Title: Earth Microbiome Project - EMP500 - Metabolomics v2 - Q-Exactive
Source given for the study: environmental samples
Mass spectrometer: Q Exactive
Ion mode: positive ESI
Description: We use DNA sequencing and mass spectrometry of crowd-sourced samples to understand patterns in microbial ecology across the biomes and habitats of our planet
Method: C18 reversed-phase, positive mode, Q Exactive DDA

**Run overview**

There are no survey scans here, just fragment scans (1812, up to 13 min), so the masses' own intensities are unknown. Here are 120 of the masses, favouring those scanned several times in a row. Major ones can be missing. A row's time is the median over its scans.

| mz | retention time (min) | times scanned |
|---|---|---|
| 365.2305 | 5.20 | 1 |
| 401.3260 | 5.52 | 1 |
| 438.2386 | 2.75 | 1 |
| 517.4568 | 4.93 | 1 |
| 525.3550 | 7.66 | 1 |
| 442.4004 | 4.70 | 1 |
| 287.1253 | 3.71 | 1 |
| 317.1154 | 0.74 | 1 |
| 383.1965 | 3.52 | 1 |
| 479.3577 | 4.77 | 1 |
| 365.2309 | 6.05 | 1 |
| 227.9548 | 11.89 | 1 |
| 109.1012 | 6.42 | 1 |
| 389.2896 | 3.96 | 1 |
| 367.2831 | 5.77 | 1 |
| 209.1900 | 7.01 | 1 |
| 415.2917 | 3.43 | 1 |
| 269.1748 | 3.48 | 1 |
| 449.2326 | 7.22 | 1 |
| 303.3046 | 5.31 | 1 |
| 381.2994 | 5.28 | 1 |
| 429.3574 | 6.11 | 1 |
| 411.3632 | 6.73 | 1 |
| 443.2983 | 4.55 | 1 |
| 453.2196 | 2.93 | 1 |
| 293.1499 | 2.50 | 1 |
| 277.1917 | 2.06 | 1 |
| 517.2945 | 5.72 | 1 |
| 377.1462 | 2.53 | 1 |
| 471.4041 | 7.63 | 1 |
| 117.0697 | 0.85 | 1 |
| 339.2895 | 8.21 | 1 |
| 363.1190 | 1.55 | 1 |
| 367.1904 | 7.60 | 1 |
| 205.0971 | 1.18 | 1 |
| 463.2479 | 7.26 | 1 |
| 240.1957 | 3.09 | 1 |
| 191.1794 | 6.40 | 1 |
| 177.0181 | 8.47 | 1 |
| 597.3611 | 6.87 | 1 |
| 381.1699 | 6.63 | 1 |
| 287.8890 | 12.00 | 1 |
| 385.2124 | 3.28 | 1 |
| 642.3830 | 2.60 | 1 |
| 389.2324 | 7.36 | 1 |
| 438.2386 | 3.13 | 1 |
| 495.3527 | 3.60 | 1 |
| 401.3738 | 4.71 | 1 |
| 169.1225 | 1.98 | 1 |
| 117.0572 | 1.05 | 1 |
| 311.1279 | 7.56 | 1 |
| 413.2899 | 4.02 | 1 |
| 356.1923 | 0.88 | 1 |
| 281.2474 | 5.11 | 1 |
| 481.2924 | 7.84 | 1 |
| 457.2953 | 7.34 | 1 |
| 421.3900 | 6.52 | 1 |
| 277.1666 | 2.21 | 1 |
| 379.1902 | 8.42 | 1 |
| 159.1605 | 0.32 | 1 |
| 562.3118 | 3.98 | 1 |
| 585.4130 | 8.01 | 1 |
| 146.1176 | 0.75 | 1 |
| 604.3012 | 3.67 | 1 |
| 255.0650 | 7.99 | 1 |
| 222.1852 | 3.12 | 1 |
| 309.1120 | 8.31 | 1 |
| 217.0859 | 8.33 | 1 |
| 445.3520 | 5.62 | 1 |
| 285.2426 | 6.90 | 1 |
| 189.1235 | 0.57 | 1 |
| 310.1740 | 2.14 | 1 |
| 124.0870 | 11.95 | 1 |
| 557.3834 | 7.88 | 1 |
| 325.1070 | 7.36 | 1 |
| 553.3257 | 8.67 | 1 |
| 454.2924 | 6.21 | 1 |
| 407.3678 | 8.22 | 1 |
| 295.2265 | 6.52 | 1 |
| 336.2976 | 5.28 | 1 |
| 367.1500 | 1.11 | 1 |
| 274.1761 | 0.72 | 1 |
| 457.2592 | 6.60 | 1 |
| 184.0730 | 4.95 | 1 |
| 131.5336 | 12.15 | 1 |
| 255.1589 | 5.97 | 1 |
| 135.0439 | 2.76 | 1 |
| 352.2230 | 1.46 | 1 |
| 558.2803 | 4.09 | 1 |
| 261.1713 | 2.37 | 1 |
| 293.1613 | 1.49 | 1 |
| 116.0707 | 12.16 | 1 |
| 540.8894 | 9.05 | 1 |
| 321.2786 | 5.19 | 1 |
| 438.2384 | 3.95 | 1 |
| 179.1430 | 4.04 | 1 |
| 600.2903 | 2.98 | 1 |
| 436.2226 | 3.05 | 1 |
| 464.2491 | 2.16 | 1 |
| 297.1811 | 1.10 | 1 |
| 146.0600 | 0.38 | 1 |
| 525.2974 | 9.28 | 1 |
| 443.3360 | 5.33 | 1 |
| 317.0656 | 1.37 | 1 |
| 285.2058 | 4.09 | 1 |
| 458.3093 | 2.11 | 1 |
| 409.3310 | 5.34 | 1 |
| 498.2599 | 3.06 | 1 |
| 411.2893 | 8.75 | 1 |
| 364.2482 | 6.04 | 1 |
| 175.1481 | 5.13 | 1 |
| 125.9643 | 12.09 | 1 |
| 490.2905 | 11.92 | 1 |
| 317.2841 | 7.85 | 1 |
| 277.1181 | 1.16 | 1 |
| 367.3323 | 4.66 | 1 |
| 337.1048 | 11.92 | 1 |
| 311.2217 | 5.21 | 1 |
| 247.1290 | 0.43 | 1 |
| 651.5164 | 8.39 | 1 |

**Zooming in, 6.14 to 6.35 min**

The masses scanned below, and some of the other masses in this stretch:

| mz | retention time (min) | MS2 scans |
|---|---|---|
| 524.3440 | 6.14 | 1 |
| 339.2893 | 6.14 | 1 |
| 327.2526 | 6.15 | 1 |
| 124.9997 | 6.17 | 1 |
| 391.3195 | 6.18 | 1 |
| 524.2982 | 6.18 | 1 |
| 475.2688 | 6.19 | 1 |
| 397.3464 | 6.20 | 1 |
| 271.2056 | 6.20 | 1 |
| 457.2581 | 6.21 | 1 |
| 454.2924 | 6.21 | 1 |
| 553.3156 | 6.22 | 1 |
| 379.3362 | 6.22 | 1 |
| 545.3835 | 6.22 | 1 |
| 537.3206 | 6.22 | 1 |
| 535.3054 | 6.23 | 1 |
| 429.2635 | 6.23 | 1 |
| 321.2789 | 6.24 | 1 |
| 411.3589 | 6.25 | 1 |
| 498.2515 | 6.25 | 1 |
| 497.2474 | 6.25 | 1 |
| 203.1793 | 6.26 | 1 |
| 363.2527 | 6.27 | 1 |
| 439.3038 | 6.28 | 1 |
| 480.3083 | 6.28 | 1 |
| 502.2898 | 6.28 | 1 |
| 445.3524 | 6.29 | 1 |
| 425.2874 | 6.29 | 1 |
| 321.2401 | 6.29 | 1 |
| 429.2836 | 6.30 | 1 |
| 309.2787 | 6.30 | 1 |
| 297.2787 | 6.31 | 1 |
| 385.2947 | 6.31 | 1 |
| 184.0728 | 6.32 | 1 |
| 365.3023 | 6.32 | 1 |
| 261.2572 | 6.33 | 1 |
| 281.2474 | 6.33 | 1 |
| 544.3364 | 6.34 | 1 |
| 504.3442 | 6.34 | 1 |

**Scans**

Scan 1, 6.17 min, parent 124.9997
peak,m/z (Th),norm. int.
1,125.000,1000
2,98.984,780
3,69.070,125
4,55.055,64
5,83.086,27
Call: Likely inorganic or metal-containing ion. Estimated probability 0.80.

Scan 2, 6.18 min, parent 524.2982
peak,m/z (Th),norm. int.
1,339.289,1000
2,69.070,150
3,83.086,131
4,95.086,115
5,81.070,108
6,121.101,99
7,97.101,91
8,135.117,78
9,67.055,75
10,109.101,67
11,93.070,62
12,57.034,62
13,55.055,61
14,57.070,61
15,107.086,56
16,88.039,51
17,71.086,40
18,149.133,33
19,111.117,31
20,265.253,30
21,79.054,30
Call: Ion formula C24H47NO9P+; adduct and structure open. Estimated probability 1.00. Likely class: Glycerophospholipids.
Peak formulas, by exact mass: 55.055 C4H7+; 57.034 C3H5O+; 57.070 C4H9+; 67.055 C5H7+; 69.070 C5H9+; 71.086 C5H11+; 81.070 C6H9+; 83.086 C6H11+; 88.039 C3H6NO2+; 93.070 C7H9+; 95.086 C7H11+; 97.101 C7H13+; 107.086 C8H11+; 109.101 C8H13+; 339.289 C21H39O3+

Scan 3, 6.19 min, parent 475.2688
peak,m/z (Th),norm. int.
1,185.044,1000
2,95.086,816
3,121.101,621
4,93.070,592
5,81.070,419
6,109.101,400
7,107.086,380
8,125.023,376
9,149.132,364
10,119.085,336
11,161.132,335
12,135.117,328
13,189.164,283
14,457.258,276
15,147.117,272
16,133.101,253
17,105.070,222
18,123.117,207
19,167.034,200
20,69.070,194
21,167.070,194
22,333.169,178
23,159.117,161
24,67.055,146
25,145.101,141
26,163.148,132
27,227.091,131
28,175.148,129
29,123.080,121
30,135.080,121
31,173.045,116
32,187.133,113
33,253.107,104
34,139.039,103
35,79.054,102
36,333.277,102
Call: Ion formula C27H39O7+; adduct and structure open. Estimated probability 0.99. Likely class: Prenol lipids.
Peak formulas, by exact mass: 67.055 C5H7+; 69.070 C5H9+; 79.054 C6H7+; 81.070 C6H9+; 93.070 C7H9+; 95.086 C7H11+; 105.070 C8H9+; 107.086 C8H11+; 109.101 C8H13+; 119.085 C9H11+; 123.080 C8H11O+; 125.023 C6H5O3+; 135.080 C9H11O+; 139.039 C7H7O3+; 145.101 C11H13+; 147.117 C11H15+; 149.132 C11H17+; 159.117 C12H15+; 161.132 C12H17+; 163.148 C12H19+; 167.034 C8H7O4+; 167.070 C9H11O3+; 173.045 C7H9O5+; 175.148 C13H19+; 185.044 C8H9O5+; 187.133 C10H19O3+; 189.164 C14H21+; 227.091 C11H15O5+; 253.107 C13H17O5+; 333.169 C19H25O5+; 457.258 C27H37O6+ loss of H2O

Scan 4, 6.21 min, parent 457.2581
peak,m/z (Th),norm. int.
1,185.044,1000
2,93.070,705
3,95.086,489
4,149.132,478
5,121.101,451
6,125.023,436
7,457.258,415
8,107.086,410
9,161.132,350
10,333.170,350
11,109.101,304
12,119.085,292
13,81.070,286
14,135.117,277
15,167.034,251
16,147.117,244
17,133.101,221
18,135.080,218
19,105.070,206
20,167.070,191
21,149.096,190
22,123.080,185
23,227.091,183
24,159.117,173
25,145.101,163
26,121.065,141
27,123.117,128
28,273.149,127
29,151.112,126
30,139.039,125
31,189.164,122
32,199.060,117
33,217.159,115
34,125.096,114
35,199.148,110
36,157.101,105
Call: Ion formula C27H37O6+; adduct and structure open. Estimated probability 0.98.
Peak formulas, by exact mass: 81.070 C6H9+; 93.070 C7H9+; 95.086 C7H11+; 105.070 C8H9+; 107.086 C8H11+; 109.101 C8H13+; 119.085 C9H11+; 121.065 C8H9O+; 123.080 C8H11O+; 125.023 C6H5O3+; 125.096 C8H13O+; 135.080 C9H11O+; 139.039 C7H7O3+; 145.101 C11H13+; 147.117 C11H15+; 149.096 C10H13O+; 149.132 C11H17+; 151.112 C10H15O+; 157.101 C12H13+; 159.117 C12H15+; 161.132 C12H17+; 167.034 C8H7O4+; 167.070 C9H11O3+; 185.044 C8H9O5+; 189.164 C14H21+; 199.060 C9H11O5+; 199.148 C15H19+; 217.159 C15H21O+; 227.091 C11H15O5+; 273.149 C17H21O3+; 333.170 C19H25O5+; 457.258 precursor

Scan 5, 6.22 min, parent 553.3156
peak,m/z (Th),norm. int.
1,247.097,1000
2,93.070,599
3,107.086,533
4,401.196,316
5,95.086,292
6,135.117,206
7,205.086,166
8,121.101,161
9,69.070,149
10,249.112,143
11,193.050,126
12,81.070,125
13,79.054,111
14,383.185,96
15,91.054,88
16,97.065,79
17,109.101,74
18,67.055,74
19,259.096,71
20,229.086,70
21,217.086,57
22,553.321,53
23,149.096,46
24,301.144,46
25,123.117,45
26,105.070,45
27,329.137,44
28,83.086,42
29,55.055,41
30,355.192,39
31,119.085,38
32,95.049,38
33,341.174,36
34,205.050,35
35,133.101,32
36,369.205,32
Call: Tentative composition C33H45O7+. Estimated probability 0.80.
Peak formulas, by exact mass: 55.055 C4H7+; 67.055 C5H7+; 69.070 C5H9+; 79.054 C6H7+; 81.070 C6H9+; 83.086 C6H11+; 91.054 C7H7+; 93.070 C7H9+; 95.086 C7H11+; 97.065 C6H9O+; 105.070 C8H9+; 107.086 C8H11+; 109.101 C8H13+; 149.096 C10H13O+; 193.050 C10H9O4+; 205.086 C12H13O3+; 217.086 C13H13O3+; 229.086 C14H13O3+; 247.097 C14H15O4+; 249.112 C14H17O4+; 259.096 C15H15O4+; 301.144 C18H21O4+; 383.185 C23H27O5+; 401.196 C23H29O6+; 553.321 precursor

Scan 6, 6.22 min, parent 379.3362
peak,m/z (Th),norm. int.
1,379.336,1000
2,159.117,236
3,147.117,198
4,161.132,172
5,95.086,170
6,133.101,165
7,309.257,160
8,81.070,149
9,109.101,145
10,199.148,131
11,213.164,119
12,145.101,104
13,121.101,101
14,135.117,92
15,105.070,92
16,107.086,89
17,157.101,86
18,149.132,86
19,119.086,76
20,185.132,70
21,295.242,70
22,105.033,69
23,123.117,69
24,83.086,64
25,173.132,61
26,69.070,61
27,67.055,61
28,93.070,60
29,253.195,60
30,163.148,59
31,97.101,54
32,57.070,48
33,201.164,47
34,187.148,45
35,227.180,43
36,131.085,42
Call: Tentative composition C28H43+. Estimated probability 0.74.
Peak formulas, by exact mass: 57.070 C4H9+; 67.055 C5H7+; 69.070 C5H9+; 81.070 C6H9+; 83.086 C6H11+; 93.070 C7H9+; 95.086 C7H11+; 97.101 C7H13+; 105.070 C8H9+; 107.086 C8H11+; 109.101 C8H13+; 119.086 C9H11+; 131.085 C10H11+; 145.101 C11H13+; 147.117 C11H15+; 149.132 C11H17+; 157.101 C12H13+; 159.117 C12H15+; 161.132 C12H17+; 163.148 C12H19+; 173.132 C13H17+; 185.132 C14H17+; 187.148 C14H19+; 199.148 C15H19+; 201.164 C15H21+; 213.164 C16H21+; 227.180 C17H23+; 253.195 C19H25+; 295.242 C22H31+ loss of C6H12; 309.257 C23H33+ loss of C5H10; 379.336 precursor

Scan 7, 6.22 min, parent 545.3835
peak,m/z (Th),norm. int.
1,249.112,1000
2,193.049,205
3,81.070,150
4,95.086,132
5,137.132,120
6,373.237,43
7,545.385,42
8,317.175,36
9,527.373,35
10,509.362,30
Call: Ion formula C33H53O6+; adduct and structure open. Estimated probability 0.91.
Peak formulas, by exact mass: 81.070 C6H9+; 95.086 C7H11+; 137.132 C10H17+; 193.049 C10H9O4+; 249.112 C14H17O4+; 373.237 C23H33O4+; 545.385 precursor

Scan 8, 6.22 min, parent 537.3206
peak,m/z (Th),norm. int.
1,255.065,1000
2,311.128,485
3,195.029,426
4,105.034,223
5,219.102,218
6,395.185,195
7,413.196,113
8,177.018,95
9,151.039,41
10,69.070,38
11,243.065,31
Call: C33H45O6+; most likely C33H44O6 as [M+H]+. No structure assigned. Estimated probability 0.95.
Peak formulas, by exact mass: 105.034 C7H5O+; 151.039 C8H7O3+; 177.018 C9H5O4+; 195.029 C9H7O5+; 219.102 C13H15O3+; 255.065 C15H11O4+; 311.128 C19H19O4+; 395.185 C24H27O5+; 413.196 C24H29O6+

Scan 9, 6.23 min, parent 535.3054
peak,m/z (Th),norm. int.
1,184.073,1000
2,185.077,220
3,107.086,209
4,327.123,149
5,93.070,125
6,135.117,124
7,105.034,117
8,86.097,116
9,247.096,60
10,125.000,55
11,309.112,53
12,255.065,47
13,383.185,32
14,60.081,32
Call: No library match. No formula scored well. By mass alone: 107.086 C8H11+, 93.070 C7H9+, 86.097 C5H12N+.

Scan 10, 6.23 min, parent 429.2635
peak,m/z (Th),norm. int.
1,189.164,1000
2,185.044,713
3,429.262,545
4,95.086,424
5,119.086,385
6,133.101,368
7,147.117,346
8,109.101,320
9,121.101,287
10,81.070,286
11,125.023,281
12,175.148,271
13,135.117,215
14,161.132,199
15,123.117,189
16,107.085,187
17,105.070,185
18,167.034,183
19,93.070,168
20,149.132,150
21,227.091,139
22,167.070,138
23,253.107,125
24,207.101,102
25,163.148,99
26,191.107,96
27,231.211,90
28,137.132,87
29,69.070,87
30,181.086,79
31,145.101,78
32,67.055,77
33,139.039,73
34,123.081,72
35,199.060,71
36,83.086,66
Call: Ion formula C26H37O5+; adduct and structure open. Estimated probability 0.98.
Peak formulas, by exact mass: 67.055 C5H7+; 69.070 C5H9+; 81.070 C6H9+; 83.086 C6H11+; 93.070 C7H9+; 95.086 C7H11+; 105.070 C8H9+; 107.085 C8H11+; 109.101 C8H13+; 119.086 C9H11+; 123.081 C8H11O+; 125.023 C6H5O3+; 137.132 C10H17+; 139.039 C7H7O3+; 145.101 C11H13+; 147.117 C11H15+; 149.132 C11H17+; 161.132 C12H17+; 163.148 C12H19+; 167.034 C8H7O4+; 167.070 C9H11O3+; 175.148 C13H19+; 181.086 C10H13O3+; 185.044 C8H9O5+; 189.164 C14H21+; 191.107 C12H15O2+; 199.060 C9H11O5+; 207.101 C12H15O3+; 227.091 C11H15O5+; 231.211 C17H27+; 253.107 C13H17O5+; 429.262 precursor

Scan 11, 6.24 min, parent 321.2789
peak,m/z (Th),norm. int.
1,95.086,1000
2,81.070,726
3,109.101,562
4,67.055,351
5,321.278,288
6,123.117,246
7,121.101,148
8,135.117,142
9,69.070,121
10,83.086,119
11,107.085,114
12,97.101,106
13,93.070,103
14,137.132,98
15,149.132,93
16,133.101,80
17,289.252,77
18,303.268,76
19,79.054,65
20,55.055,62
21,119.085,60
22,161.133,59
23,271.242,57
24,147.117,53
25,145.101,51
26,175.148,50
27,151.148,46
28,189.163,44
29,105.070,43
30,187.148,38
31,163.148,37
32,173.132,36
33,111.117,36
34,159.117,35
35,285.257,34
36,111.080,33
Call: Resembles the [M+H]+ spectrum of FA 20:2 (m/z 309.2788); the precursor differs by +C. So [M+H]+ of C21H36O2. Treat the relationship as a lead only.
Peak formulas, by exact mass: 67.055 C5H7+; 79.054 C6H7+; 81.070 C6H9+; 83.086 C6H11+; 93.070 C7H9+; 95.086 C7H11+; 97.101 C7H13+; 105.070 C8H9+; 107.085 C8H11+; 109.101 C8H13+; 111.080 C7H11O+; 111.117 C8H15+; 119.085 C9H11+; 137.132 C10H17+; 145.101 C11H13+; 147.117 C11H15+; 149.132 C11H17+; 151.148 C11H19+; 159.117 C12H15+; 161.133 C12H17+; 163.148 C12H19+; 173.132 C13H17+; 175.148 C13H19+; 189.163 C14H21+; 303.268 C21H35O+ loss of H2O; 321.278 precursor

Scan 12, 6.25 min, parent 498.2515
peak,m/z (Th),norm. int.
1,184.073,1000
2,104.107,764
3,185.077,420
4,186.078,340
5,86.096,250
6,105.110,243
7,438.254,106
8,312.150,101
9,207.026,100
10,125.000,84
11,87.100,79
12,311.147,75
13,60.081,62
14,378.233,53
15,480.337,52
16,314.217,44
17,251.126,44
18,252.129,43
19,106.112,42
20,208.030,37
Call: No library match. No formula scored well. By mass alone: 104.107 C5H14NO+, 86.096 C5H12N+, 60.081 C3H10N+. Commonly read as 104.107 (choline), though other structures fit.

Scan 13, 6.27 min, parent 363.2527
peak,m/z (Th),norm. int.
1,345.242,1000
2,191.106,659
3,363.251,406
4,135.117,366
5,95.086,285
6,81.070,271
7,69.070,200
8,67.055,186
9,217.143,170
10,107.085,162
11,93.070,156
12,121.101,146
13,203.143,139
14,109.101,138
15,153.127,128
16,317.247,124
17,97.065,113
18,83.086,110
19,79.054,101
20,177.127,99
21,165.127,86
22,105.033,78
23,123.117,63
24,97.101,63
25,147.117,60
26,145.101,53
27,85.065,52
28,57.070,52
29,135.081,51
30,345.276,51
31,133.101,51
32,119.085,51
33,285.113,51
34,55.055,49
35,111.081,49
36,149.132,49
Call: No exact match. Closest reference: FA 18:2;O3 ([M+H-2H2O]+ 293.2111), shifted by +70.0419 (+C4H6O). That gives C22H35O4+. The link is tentative.
Peak formulas, by exact mass: 55.055 C4H7+; 67.055 C5H7+; 69.070 C5H9+; 79.054 C6H7+; 81.070 C6H9+; 83.086 C6H11+; 93.070 C7H9+; 95.086 C7H11+; 97.065 C6H9O+; 97.101 C7H13+; 107.085 C8H11+; 109.101 C8H13+; 119.085 C9H11+; 135.081 C9H11O+; 145.101 C11H13+; 147.117 C11H15+; 149.132 C11H17+; 153.127 C10H17O+; 165.127 C11H17O+; 177.127 C12H17O+; 191.106 C12H15O2+; 203.143 C14H19O+; 317.247 C21H33O2+ loss of CH2O2; 345.242 C22H33O3+ loss of H2O; 363.251 precursor

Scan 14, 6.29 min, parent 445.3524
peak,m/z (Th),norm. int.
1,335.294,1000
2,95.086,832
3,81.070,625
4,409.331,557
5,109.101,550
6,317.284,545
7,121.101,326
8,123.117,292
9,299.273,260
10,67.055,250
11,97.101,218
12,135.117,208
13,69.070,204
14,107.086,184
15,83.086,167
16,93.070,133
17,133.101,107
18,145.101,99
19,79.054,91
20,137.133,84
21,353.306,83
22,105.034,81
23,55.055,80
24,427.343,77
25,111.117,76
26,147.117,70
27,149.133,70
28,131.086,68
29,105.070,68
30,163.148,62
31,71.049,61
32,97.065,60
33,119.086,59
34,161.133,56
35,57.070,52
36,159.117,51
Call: Level 3: related to MG 18:1, with +C4H8O2 (+88.0524 Da). That gives C25H48O6 ([M+H]+). Treat the relationship as a lead only.
Peak formulas, by exact mass: 55.055 C4H7+; 57.070 C4H9+; 67.055 C5H7+; 69.070 C5H9+; 71.049 C4H7O+; 79.054 C6H7+; 81.070 C6H9+; 83.086 C6H11+; 93.070 C7H9+; 95.086 C7H11+; 97.065 C6H9O+; 97.101 C7H13+; 107.086 C8H11+; 109.101 C8H13+; 111.117 C8H15+; 137.133 C10H17+; 149.133 C11H17+; 163.148 C12H19+; 335.294 C22H39O2+; 353.306 C22H41O3+ loss of C3H8O3

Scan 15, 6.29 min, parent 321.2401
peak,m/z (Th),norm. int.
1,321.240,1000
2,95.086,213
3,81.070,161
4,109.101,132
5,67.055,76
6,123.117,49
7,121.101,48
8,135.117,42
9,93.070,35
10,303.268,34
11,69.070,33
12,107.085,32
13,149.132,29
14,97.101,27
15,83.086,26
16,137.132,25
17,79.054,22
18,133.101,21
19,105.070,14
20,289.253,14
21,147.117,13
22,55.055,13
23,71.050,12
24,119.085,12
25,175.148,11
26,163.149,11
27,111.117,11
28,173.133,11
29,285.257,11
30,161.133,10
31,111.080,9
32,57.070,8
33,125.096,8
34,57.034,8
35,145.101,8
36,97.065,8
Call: Ion formula C18H34NaO3+; adduct and structure open. Another ion of the same compound would help confirm this. Estimated probability 0.96.
Peak formulas, by exact mass: 55.055 C4H7+; 67.055 C5H7+; 69.070 C5H9+; 71.050 C4H7O+; 79.054 C6H7+; 81.070 C6H9+; 83.086 C6H11+; 93.070 C7H9+; 95.086 C7H11+; 97.101 C7H13+; 105.070 C8H9+; 107.085 C8H11+; 109.101 C8H13+; 111.080 C7H11O+; 111.117 C8H15+; 119.085 C9H11+; 137.132 C10H17+; 147.117 C11H15+; 149.132 C11H17+; 161.133 C12H17+; 163.149 C12H19+; 173.133 C13H17+; 175.148 C13H19+; 321.240 precursor

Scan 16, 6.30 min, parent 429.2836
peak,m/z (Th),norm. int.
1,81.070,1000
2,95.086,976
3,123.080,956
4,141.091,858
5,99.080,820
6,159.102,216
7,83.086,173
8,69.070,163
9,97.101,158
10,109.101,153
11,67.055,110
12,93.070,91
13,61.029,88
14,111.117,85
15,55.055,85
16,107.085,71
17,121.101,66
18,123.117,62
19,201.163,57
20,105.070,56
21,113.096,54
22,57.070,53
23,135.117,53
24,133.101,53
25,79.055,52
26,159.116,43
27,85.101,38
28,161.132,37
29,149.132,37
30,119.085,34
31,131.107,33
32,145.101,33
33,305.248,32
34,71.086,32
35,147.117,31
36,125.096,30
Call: Tentative composition C23H41O7+. Estimated probability 0.61.
Peak formulas, by exact mass: 55.055 C4H7+; 57.070 C4H9+; 61.029 C2H5O2+; 67.055 C5H7+; 69.070 C5H9+; 79.055 C6H7+; 81.070 C6H9+; 83.086 C6H11+; 93.070 C7H9+; 95.086 C7H11+; 97.101 C7H13+; 99.080 C6H11O+; 105.070 C8H9+; 107.085 C8H11+; 109.101 C8H13+; 111.117 C8H15+; 113.096 C7H13O+; 123.080 C8H11O+; 141.091 C8H13O2+; 159.102 C8H15O3+; 159.116 C12H15+; 201.163 C15H21+

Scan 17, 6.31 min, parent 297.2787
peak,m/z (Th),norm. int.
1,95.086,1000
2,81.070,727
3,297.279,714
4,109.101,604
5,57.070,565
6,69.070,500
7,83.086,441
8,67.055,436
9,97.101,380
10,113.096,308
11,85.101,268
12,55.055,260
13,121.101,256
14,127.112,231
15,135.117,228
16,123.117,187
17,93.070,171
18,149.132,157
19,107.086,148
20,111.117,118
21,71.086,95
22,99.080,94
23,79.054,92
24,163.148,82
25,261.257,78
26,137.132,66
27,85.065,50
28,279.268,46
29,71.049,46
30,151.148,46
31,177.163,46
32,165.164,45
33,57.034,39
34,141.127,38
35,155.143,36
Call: Level 3: related to FA 22:1, with -C3H6 (-42.0470 Da). Ion C19H37O2+, neutral C19H36O2. Most simply C3H6 fewer (shorter chain), position undetermined.
Peak formulas, by exact mass: 55.055 C4H7+; 57.034 C3H5O+; 57.070 C4H9+; 67.055 C5H7+; 69.070 C5H9+; 71.049 C4H7O+; 71.086 C5H11+; 79.054 C6H7+; 81.070 C6H9+; 83.086 C6H11+; 85.065 C5H9O+; 85.101 C6H13+; 93.070 C7H9+; 95.086 C7H11+; 97.101 C7H13+; 99.080 C6H11O+; 107.086 C8H11+; 109.101 C8H13+; 111.117 C8H15+; 113.096 C7H13O+; 127.112 C8H15O+; 137.132 C10H17+; 149.132 C11H17+; 151.148 C11H19+; 163.148 C12H19+; 165.164 C12H21+; 261.257 C19H33+ loss of 2 H2O; 279.268 C19H35O+ loss of H2O; 297.279 precursor

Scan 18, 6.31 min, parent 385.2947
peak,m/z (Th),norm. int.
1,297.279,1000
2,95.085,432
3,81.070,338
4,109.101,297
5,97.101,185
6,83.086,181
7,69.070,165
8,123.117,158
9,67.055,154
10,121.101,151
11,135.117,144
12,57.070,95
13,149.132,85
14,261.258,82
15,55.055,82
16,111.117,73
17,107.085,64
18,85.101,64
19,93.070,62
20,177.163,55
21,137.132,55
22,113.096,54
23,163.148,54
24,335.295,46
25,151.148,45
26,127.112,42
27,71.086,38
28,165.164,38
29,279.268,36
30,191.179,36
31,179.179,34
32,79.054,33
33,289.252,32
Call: Tentative composition C22H41O5+. Estimated probability 0.54.
Peak formulas, by exact mass: 55.055 C4H7+; 57.070 C4H9+; 67.055 C5H7+; 69.070 C5H9+; 81.070 C6H9+; 83.086 C6H11+; 85.101 C6H13+; 93.070 C7H9+; 95.085 C7H11+; 97.101 C7H13+; 107.085 C8H11+; 109.101 C8H13+; 111.117 C8H15+; 113.096 C7H13O+; 127.112 C8H15O+; 137.132 C10H17+; 149.132 C11H17+; 151.148 C11H19+; 163.148 C12H19+; 177.163 C13H21+; 261.258 C19H33+; 297.279 C19H37O2+ loss of C3H4O3

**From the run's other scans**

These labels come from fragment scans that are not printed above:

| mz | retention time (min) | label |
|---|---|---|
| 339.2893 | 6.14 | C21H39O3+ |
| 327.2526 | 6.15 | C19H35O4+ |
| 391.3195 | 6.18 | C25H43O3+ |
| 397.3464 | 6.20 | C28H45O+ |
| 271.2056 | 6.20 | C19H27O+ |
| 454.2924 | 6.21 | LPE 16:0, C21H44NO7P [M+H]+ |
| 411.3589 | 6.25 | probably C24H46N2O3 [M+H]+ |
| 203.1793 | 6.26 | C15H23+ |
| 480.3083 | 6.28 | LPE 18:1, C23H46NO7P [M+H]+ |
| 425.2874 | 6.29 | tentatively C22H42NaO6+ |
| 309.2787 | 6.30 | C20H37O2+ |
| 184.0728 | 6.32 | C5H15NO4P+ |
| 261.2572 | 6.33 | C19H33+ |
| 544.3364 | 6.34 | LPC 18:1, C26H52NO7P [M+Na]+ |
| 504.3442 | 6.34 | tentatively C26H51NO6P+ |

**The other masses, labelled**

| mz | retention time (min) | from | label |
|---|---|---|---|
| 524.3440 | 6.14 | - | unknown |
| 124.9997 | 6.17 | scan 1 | probably an inorganic or metal-containing ion |
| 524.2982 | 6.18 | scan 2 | C24H47NO9P+ |
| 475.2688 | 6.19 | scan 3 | C27H39O7+ |
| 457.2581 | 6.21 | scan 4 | C27H37O6+ |
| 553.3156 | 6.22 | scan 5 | tentatively C33H45O7+ |
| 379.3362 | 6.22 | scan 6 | tentatively C28H43+ |
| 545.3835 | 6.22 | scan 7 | C33H53O6+ |
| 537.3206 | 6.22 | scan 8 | probably C33H44O6 [M+H]+ |
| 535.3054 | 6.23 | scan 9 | unknown |
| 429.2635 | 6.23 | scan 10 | C26H37O5+ |
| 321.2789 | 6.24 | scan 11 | probably C21H36O2 [M+H]+ |
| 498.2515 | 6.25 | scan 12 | unknown |
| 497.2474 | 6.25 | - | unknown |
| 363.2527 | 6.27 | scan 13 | C22H35O4+ |
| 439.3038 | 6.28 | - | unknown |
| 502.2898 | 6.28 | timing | probably [M+Na]+ of the molecule that gives 480.3083 (LPE 18:1) |
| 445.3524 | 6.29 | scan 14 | probably C25H48O6 [M+H]+ |
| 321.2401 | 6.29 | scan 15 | probably C18H34NaO3+ |
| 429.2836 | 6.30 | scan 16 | tentatively C23H41O7+ |
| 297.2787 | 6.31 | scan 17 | C19H37O2+ |
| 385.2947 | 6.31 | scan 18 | tentatively C22H41O5+ |
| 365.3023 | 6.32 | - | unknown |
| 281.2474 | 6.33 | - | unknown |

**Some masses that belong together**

- At 6.28 min, 2 masses probably come from one molecule, LPE 18:1 (C23H46NO7P): 480.3083 [M+H]+ and 502.2898 [M+Na]+.